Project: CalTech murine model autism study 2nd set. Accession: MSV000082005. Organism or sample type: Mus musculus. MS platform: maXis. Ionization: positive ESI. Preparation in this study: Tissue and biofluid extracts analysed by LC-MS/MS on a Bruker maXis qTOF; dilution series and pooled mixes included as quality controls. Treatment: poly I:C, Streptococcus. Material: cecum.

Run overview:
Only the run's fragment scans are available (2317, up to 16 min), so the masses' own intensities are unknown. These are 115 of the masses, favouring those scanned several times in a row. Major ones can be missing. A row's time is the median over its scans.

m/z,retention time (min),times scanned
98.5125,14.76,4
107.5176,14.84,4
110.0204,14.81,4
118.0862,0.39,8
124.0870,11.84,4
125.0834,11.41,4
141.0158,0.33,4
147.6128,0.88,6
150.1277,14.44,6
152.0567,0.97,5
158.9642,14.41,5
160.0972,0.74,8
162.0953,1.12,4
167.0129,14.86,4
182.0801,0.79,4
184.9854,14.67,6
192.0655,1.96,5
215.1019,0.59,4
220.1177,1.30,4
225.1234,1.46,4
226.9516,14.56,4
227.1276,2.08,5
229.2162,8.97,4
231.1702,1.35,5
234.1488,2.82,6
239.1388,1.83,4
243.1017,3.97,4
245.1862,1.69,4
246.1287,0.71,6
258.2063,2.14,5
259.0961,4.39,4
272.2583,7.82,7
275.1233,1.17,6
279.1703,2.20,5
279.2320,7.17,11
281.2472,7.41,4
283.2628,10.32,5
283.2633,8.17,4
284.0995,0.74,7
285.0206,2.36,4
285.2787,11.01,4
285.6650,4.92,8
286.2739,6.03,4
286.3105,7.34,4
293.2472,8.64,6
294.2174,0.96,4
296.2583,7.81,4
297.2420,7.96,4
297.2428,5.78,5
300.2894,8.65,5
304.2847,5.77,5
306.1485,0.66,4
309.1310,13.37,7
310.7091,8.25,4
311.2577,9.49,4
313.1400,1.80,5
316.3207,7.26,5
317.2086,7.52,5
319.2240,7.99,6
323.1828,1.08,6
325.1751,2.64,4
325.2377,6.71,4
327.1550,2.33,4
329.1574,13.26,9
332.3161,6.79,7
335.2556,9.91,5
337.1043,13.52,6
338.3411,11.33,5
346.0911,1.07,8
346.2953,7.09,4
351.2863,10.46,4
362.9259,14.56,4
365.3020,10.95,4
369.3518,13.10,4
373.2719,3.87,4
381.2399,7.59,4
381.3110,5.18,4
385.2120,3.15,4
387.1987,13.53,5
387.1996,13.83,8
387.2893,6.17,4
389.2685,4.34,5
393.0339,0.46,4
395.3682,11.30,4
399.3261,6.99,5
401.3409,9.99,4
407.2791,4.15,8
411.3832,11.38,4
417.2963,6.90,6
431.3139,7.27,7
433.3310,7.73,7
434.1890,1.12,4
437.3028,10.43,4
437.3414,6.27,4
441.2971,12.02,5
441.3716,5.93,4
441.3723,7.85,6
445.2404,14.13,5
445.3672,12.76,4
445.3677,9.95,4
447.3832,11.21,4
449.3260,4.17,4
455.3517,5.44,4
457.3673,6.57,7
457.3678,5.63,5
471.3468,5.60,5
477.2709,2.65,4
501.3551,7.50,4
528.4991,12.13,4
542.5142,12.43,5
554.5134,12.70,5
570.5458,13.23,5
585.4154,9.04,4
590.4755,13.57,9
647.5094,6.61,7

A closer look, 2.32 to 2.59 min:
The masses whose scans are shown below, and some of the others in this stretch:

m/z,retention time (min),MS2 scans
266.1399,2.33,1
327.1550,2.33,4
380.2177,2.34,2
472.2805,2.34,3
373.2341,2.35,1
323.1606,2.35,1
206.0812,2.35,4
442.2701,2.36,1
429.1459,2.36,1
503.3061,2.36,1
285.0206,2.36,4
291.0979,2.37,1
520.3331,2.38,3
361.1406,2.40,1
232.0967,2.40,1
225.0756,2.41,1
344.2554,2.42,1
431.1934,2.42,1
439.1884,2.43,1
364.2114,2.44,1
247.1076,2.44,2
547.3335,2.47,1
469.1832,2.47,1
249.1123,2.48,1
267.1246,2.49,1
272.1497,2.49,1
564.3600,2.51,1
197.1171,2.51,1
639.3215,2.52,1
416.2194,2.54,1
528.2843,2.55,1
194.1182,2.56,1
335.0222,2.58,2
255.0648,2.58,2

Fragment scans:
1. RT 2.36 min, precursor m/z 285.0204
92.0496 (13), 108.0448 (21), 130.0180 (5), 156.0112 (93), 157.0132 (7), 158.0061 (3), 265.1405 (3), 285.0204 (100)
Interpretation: [M+H]+ of C10H9ClN4O2S; best candidate, uncertain: Sulfachloropyridazine, Nc1ccc(S(=O)(=O)Nc2ccc(Cl)nn2)cc1. (p = 0.65). Likely class: Benzene and substituted derivatives.
Ranked candidates for C10H9ClN4O2S [M+H]+: 0.65 Sulfachloropyridazine, Nc1ccc(S(=O)(=O)Nc2ccc(Cl)nn2)cc1; 0.04 Sulfaclozine, Nc1ccc(S(=O)(=O)Nc2cncc(Cl)n2)cc1; 0.31 none of these

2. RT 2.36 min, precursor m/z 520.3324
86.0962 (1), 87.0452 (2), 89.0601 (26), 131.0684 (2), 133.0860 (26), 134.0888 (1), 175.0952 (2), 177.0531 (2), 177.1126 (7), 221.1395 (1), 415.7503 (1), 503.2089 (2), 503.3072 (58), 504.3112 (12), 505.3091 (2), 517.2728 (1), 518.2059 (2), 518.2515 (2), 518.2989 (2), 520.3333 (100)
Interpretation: Neutral losses: NH3 to 503.3072. Likely undecaethylene glycol, OCCOCCOCCOCCOCCOCCOCCOCCOCCOCCOCCO (C22H46O12, [M+NH4]+). (p = 0.84).
Ranked candidates for C22H46O12 [M+NH4]+: 0.84 undecaethylene glycol, OCCOCCOCCOCCOCCOCCOCCOCCOCCOCCOCCO; 0.16 none of these

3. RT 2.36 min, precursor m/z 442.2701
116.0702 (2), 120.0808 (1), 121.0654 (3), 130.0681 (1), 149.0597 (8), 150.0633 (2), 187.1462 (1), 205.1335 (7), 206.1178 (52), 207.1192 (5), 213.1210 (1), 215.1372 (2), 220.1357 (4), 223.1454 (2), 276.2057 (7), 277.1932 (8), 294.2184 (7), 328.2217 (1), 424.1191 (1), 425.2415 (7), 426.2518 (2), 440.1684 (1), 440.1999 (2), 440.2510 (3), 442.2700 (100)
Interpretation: Neutral losses: NH3 to 425.2415. C25H36N3O4+; most likely C25H35N3O4 as [M+H]+. No structure assigned. (p = 0.85).
Ranked candidates for C25H35N3O4 [M+H]+: 0.11 NCCCCN(CCCNC(=O)CCc1ccc(O)cc1)C(=O)CCc1ccc(O)cc1 (in silico); 0.05 O=C(CCc1ccc(O)cc1)NCCCCNCCCNC(=O)CCc1ccc(O)cc1 (in silico); 0.84 none of these

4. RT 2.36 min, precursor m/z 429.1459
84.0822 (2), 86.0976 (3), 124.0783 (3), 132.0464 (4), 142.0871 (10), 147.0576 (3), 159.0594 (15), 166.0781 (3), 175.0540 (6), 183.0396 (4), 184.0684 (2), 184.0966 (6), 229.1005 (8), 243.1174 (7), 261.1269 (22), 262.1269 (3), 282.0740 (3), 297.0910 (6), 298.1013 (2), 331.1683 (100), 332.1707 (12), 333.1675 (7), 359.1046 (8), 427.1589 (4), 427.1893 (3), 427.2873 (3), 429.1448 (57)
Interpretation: C15H30N2O8PS+; most likely C15H29N2O8PS as [M+H]+. No structure assigned. (p = 0.94). Likely class: Carboxylic acids and derivatives.
Ranked candidates for C15H29N2O8PS [M+H]+: 0.10 butanoyl-4'-phosphopantetheine, CCCC(=O)SCCNC(=O)CCNC(=O)C(O)C(C)(C)COP(=O)(O)O; 0.90 none of these

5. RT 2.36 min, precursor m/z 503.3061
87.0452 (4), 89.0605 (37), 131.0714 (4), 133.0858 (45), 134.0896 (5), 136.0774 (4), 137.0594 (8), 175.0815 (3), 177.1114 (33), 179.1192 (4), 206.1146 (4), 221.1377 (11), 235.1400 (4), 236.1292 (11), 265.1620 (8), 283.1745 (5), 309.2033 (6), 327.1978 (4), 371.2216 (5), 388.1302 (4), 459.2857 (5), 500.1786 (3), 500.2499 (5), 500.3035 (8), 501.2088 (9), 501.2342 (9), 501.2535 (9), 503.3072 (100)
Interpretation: Appears at about the same time as scan 2, and together they fit one molecule, C22H46O12, as [M+NH4]+ there and [M+H]+ here. Likely undecaethylene glycol, OCCOCCOCCOCCOCCOCCOCCOCCOCCOCCOCCO (C22H46O12, [M+H]+). (p = 0.83). Likely class: Organooxygen compounds.
Ranked candidates for C22H46O12 [M+H]+: 0.83 undecaethylene glycol, OCCOCCOCCOCCOCCOCCOCCOCCOCCOCCOCCO; 0.17 none of these

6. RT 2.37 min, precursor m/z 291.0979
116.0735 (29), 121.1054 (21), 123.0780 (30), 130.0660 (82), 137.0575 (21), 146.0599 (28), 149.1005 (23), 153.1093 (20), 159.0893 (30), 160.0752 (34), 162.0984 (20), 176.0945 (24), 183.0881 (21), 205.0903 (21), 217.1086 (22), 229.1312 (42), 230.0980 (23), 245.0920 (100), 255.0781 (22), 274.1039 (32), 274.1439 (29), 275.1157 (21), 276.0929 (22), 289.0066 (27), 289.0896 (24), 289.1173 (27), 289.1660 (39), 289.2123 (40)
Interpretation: Neutral losses: CH2O2 to 245.0920. Ion formula probably C14H15N2O5+.

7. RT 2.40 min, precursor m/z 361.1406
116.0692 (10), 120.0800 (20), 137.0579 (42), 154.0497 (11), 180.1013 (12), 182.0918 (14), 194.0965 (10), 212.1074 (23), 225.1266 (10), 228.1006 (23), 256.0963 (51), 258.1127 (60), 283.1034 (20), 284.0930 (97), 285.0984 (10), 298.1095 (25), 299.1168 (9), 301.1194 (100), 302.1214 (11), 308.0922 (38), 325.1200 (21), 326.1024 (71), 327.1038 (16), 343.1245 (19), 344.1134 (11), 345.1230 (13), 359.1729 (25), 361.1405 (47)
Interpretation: Neutral losses: NH3 to 344.1134, H2O + NH3 to 326.1024, 2 H2O to 325.1200, C2H4O2 to 301.1194. Candidate ion formulas, none certain: C18H21N2O6+ 0.72. If right, neutral C18H20N2O6, [M+H]+. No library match.

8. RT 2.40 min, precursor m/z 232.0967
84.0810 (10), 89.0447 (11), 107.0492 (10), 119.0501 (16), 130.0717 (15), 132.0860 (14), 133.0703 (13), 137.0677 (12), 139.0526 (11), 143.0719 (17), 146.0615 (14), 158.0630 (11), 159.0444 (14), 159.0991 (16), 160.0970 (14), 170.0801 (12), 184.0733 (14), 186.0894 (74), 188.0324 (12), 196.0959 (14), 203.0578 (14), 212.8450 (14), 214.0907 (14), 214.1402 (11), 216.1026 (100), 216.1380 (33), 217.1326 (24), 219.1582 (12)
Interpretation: C13H14NO3+; most likely C13H13NO3 as [M+H]+. No structure assigned.

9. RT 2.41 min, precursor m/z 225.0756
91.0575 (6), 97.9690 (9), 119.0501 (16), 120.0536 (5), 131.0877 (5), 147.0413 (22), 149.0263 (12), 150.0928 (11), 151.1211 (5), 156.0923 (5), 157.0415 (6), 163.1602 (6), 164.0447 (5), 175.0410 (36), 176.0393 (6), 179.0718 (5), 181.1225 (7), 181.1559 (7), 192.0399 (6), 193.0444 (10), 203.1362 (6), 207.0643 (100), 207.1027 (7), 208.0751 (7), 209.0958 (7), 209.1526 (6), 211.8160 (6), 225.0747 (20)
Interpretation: Composition C11H13O5+; not identified further. (p = 1.00). Likely class: Cinnamic acids and derivatives.
Ranked candidates for C11H12O5 [M+H]+: 0.34 Sinapic acid, COc1cc(C=CC(=O)O)cc(OC)c1O; 0.10 3-(3-hydroxy-4,5-dimethoxyphenyl)prop-2-enoic acid, COc1cc(C=CC(=O)O)cc(O)c1OC; 0.04 3-(2-hydroxy-3,4-dimethoxyphenyl)prop-2-enoic acid, COc1ccc(C=CC(=O)O)c(O)c1OC; 0.04 3-(4-hydroxy-2,5-dimethoxyphenyl)prop-2-enoic acid, COc1cc(C=CC(=O)O)c(OC)cc1O; 0.48 none of these

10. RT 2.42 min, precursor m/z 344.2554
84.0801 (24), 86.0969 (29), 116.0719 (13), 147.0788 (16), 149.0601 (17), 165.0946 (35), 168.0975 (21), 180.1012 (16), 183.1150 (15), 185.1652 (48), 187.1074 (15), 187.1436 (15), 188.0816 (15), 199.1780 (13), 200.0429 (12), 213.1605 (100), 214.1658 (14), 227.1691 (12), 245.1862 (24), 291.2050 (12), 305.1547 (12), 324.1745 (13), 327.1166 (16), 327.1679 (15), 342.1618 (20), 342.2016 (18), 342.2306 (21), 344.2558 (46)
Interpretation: C17H34N3O4+; most likely C17H33N3O4 as [M+H]+. No structure assigned. This scan alone may not settle the call. (p = 0.89)

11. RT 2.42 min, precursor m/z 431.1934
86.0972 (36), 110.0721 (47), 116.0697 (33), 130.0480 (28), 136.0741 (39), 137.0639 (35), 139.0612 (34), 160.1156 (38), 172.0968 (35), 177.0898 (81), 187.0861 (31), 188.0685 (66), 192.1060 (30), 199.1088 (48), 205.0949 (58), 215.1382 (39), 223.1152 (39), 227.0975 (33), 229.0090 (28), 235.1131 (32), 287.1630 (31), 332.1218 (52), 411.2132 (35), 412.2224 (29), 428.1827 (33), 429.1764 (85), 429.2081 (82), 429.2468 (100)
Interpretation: By mass alone: 116.0697 C5H10NO2+, 86.0972 C5H12N+. No confident formula. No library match.

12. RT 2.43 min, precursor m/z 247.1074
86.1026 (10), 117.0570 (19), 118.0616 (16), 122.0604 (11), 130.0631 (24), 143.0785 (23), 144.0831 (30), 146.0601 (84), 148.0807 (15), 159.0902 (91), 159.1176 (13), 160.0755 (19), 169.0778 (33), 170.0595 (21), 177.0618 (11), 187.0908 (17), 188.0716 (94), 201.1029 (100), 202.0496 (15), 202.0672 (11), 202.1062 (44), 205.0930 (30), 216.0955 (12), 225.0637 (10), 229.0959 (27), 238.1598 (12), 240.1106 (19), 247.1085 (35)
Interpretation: [M+H]+ of C13H14N2O3. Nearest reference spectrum N-Acetyltryptophan, CC(=O)NC(Cc1c[nH]c2ccccc12)C(=O)O; the fit is partial, so an isomer is as likely.

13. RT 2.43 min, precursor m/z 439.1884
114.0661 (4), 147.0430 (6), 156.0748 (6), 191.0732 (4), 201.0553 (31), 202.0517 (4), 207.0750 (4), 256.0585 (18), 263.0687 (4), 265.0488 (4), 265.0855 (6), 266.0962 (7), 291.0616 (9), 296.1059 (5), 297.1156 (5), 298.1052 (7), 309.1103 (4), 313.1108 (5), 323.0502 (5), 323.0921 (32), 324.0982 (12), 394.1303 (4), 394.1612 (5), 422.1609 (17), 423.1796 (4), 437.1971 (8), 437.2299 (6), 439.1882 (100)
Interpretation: Neutral losses: NH3 to 422.1609, C2H7N to 394.1303. Ion formula probably C24H27N2O6+. This scan alone may not settle the call. (p = 0.73)

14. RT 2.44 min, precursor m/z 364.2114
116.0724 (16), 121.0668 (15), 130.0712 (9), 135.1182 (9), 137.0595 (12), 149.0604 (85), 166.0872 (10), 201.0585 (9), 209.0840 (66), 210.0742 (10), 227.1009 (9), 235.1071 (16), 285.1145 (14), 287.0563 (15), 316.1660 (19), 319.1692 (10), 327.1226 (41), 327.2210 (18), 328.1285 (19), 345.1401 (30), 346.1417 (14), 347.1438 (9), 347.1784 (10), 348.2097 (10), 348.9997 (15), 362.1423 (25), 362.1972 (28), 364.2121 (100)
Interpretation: C20H30NO5+; most likely C20H29NO5 as [M+H]+. No structure assigned.

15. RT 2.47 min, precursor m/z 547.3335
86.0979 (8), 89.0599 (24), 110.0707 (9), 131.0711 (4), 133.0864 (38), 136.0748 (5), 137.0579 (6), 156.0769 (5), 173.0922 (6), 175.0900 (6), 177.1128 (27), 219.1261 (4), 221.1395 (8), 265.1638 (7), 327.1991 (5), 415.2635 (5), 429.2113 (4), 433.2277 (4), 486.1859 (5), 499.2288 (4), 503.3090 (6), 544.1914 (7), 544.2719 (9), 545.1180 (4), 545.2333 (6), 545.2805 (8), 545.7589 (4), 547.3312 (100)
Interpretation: By mass alone: 89.0599 C4H9O2+. No confident formula. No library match.

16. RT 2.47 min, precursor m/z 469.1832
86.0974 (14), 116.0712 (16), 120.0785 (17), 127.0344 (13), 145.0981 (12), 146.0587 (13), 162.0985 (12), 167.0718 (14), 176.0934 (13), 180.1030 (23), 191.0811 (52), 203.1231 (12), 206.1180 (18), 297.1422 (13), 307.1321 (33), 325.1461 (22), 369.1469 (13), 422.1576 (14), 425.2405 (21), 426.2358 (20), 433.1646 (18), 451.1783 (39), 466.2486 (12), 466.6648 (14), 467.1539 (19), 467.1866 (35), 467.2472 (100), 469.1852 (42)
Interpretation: Neutral losses: C6H10O5 to 307.1321. By mass alone: 116.0712 C5H10NO2+, 86.0974 C5H12N+. No confident formula. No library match.

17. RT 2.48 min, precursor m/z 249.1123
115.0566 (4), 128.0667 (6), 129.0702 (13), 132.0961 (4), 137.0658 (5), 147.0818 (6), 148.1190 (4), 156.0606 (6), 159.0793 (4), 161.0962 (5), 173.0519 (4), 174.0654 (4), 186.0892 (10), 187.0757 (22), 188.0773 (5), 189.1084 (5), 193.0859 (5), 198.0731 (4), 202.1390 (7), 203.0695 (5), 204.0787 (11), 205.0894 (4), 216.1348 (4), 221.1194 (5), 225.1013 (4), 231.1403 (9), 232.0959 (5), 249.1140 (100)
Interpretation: Neutral losses: C2H6O to 203.0695. Ion formula probably C14H17O4+.

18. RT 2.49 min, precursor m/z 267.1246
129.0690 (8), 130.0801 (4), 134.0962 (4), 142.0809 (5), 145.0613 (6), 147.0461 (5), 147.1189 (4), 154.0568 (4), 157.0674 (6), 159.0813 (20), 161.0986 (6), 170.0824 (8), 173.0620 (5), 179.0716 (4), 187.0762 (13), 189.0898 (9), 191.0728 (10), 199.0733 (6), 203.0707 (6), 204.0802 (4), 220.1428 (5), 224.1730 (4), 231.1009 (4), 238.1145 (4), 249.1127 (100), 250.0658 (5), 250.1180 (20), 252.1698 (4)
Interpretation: Neutral losses: H2O to 249.1127. Ion formula probably C14H19O5+. (p = 0.63)

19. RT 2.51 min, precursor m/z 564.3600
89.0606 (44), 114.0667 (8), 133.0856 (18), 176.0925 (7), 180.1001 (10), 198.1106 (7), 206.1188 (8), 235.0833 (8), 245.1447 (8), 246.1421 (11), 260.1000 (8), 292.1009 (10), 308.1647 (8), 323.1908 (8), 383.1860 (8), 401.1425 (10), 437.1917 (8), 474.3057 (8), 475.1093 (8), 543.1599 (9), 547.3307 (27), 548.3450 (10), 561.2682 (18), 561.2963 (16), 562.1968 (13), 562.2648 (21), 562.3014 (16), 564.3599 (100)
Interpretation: Neutral losses: NH3 to 547.3307. Ion formula probably C24H54NO13+.

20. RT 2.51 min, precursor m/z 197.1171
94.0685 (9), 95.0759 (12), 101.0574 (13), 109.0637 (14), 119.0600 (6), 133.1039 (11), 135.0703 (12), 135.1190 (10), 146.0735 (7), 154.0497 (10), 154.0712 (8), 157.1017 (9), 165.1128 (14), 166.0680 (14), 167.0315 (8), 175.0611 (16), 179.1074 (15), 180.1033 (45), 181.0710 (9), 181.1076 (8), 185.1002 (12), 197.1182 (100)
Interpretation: Neutral losses: H2O to 179.1074. Ion formula probably C11H17O3+. Some main peaks are unassigned, so the spectrum may be mixed.

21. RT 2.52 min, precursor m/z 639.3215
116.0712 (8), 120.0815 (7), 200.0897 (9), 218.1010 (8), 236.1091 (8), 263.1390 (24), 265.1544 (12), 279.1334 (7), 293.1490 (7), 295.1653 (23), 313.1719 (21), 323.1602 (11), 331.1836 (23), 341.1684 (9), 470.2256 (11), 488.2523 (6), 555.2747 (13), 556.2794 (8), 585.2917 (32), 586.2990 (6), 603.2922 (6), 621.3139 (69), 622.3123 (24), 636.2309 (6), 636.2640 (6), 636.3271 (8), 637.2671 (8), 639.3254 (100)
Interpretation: Neutral losses: 3 H2O to 585.2917. By mass alone: 120.0815 C8H10N+, 116.0712 C5H10NO2+. No confident formula. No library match.

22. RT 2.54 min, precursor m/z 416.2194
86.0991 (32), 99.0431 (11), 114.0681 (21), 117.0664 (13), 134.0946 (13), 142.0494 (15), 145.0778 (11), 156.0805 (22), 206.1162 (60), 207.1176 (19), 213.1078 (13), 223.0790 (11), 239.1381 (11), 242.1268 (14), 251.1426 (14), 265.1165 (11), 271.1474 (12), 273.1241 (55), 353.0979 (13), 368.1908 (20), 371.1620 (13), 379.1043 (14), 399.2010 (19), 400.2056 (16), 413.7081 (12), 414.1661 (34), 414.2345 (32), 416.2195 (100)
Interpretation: Neutral losses: C2H7N to 371.1620. By mass alone: 156.0805 C11H10N+, 142.0494 C6H8NO3+. No confident formula. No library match.

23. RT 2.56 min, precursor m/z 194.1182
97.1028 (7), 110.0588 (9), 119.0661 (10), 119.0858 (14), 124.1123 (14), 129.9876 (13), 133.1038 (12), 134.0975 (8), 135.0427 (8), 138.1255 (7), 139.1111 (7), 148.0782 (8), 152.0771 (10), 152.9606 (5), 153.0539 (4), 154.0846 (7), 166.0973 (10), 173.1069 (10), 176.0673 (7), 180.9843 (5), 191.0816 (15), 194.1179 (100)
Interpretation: Neutral losses: C2H4O2 to 134.0975, C2H5NO2 to 119.0858. C11H16NO2+; most likely C11H15NO2 as [M+H]+. No structure assigned.

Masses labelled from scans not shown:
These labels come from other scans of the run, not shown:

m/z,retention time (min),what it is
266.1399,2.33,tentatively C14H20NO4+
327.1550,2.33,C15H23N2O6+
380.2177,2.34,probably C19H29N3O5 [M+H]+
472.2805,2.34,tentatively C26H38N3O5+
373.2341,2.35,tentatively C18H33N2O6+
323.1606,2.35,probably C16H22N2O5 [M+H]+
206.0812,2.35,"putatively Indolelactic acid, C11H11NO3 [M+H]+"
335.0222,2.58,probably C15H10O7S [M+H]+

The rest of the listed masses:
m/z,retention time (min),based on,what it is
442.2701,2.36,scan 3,probably C25H35N3O4 [M+H]+
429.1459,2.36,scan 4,probably C15H29N2O8PS [M+H]+
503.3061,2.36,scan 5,"likely undecaethylene glycol, C22H46O12 [M+H]+, usually a lab contaminant"
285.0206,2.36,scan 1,"tentatively Sulfachloropyridazine, C10H9ClN4O2S [M+H]+, often an added standard"
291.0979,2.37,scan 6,tentatively C14H15N2O5+
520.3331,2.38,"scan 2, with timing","probably [M+NH4]+ of the molecule that gives 503.3061 (likely undecaethylene glycol), usually a lab contaminant"
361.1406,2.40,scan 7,unassigned
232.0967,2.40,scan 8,probably C13H13NO3 [M+H]+
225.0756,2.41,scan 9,C11H13O5+
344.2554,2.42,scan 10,probably C17H33N3O4 [M+H]+
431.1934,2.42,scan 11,unassigned
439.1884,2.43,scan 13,tentatively C24H27N2O6+
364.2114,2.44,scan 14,probably C20H29NO5 [M+H]+
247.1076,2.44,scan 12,"tentatively N-Acetyltryptophan or an isomer, C13H14N2O3 [M+H]+"
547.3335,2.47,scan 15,unassigned
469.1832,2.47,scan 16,unassigned
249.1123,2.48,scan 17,tentatively C14H17O4+
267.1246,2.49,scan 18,tentatively C14H19O5+
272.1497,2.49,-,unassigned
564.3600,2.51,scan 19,tentatively C24H54NO13+
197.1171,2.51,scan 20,tentatively C11H17O3+ (the spectrum may be mixed)
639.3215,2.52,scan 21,unassigned
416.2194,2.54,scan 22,unassigned
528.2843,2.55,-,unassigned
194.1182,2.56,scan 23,probably C11H15NO2 [M+H]+
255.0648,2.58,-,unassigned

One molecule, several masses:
- At 2.36 min, 2 masses probably come from one molecule, likely undecaethylene glycol (C22H46O12), usually a lab contaminant: 503.3061 [M+H]+ and 520.3331 [M+NH4]+.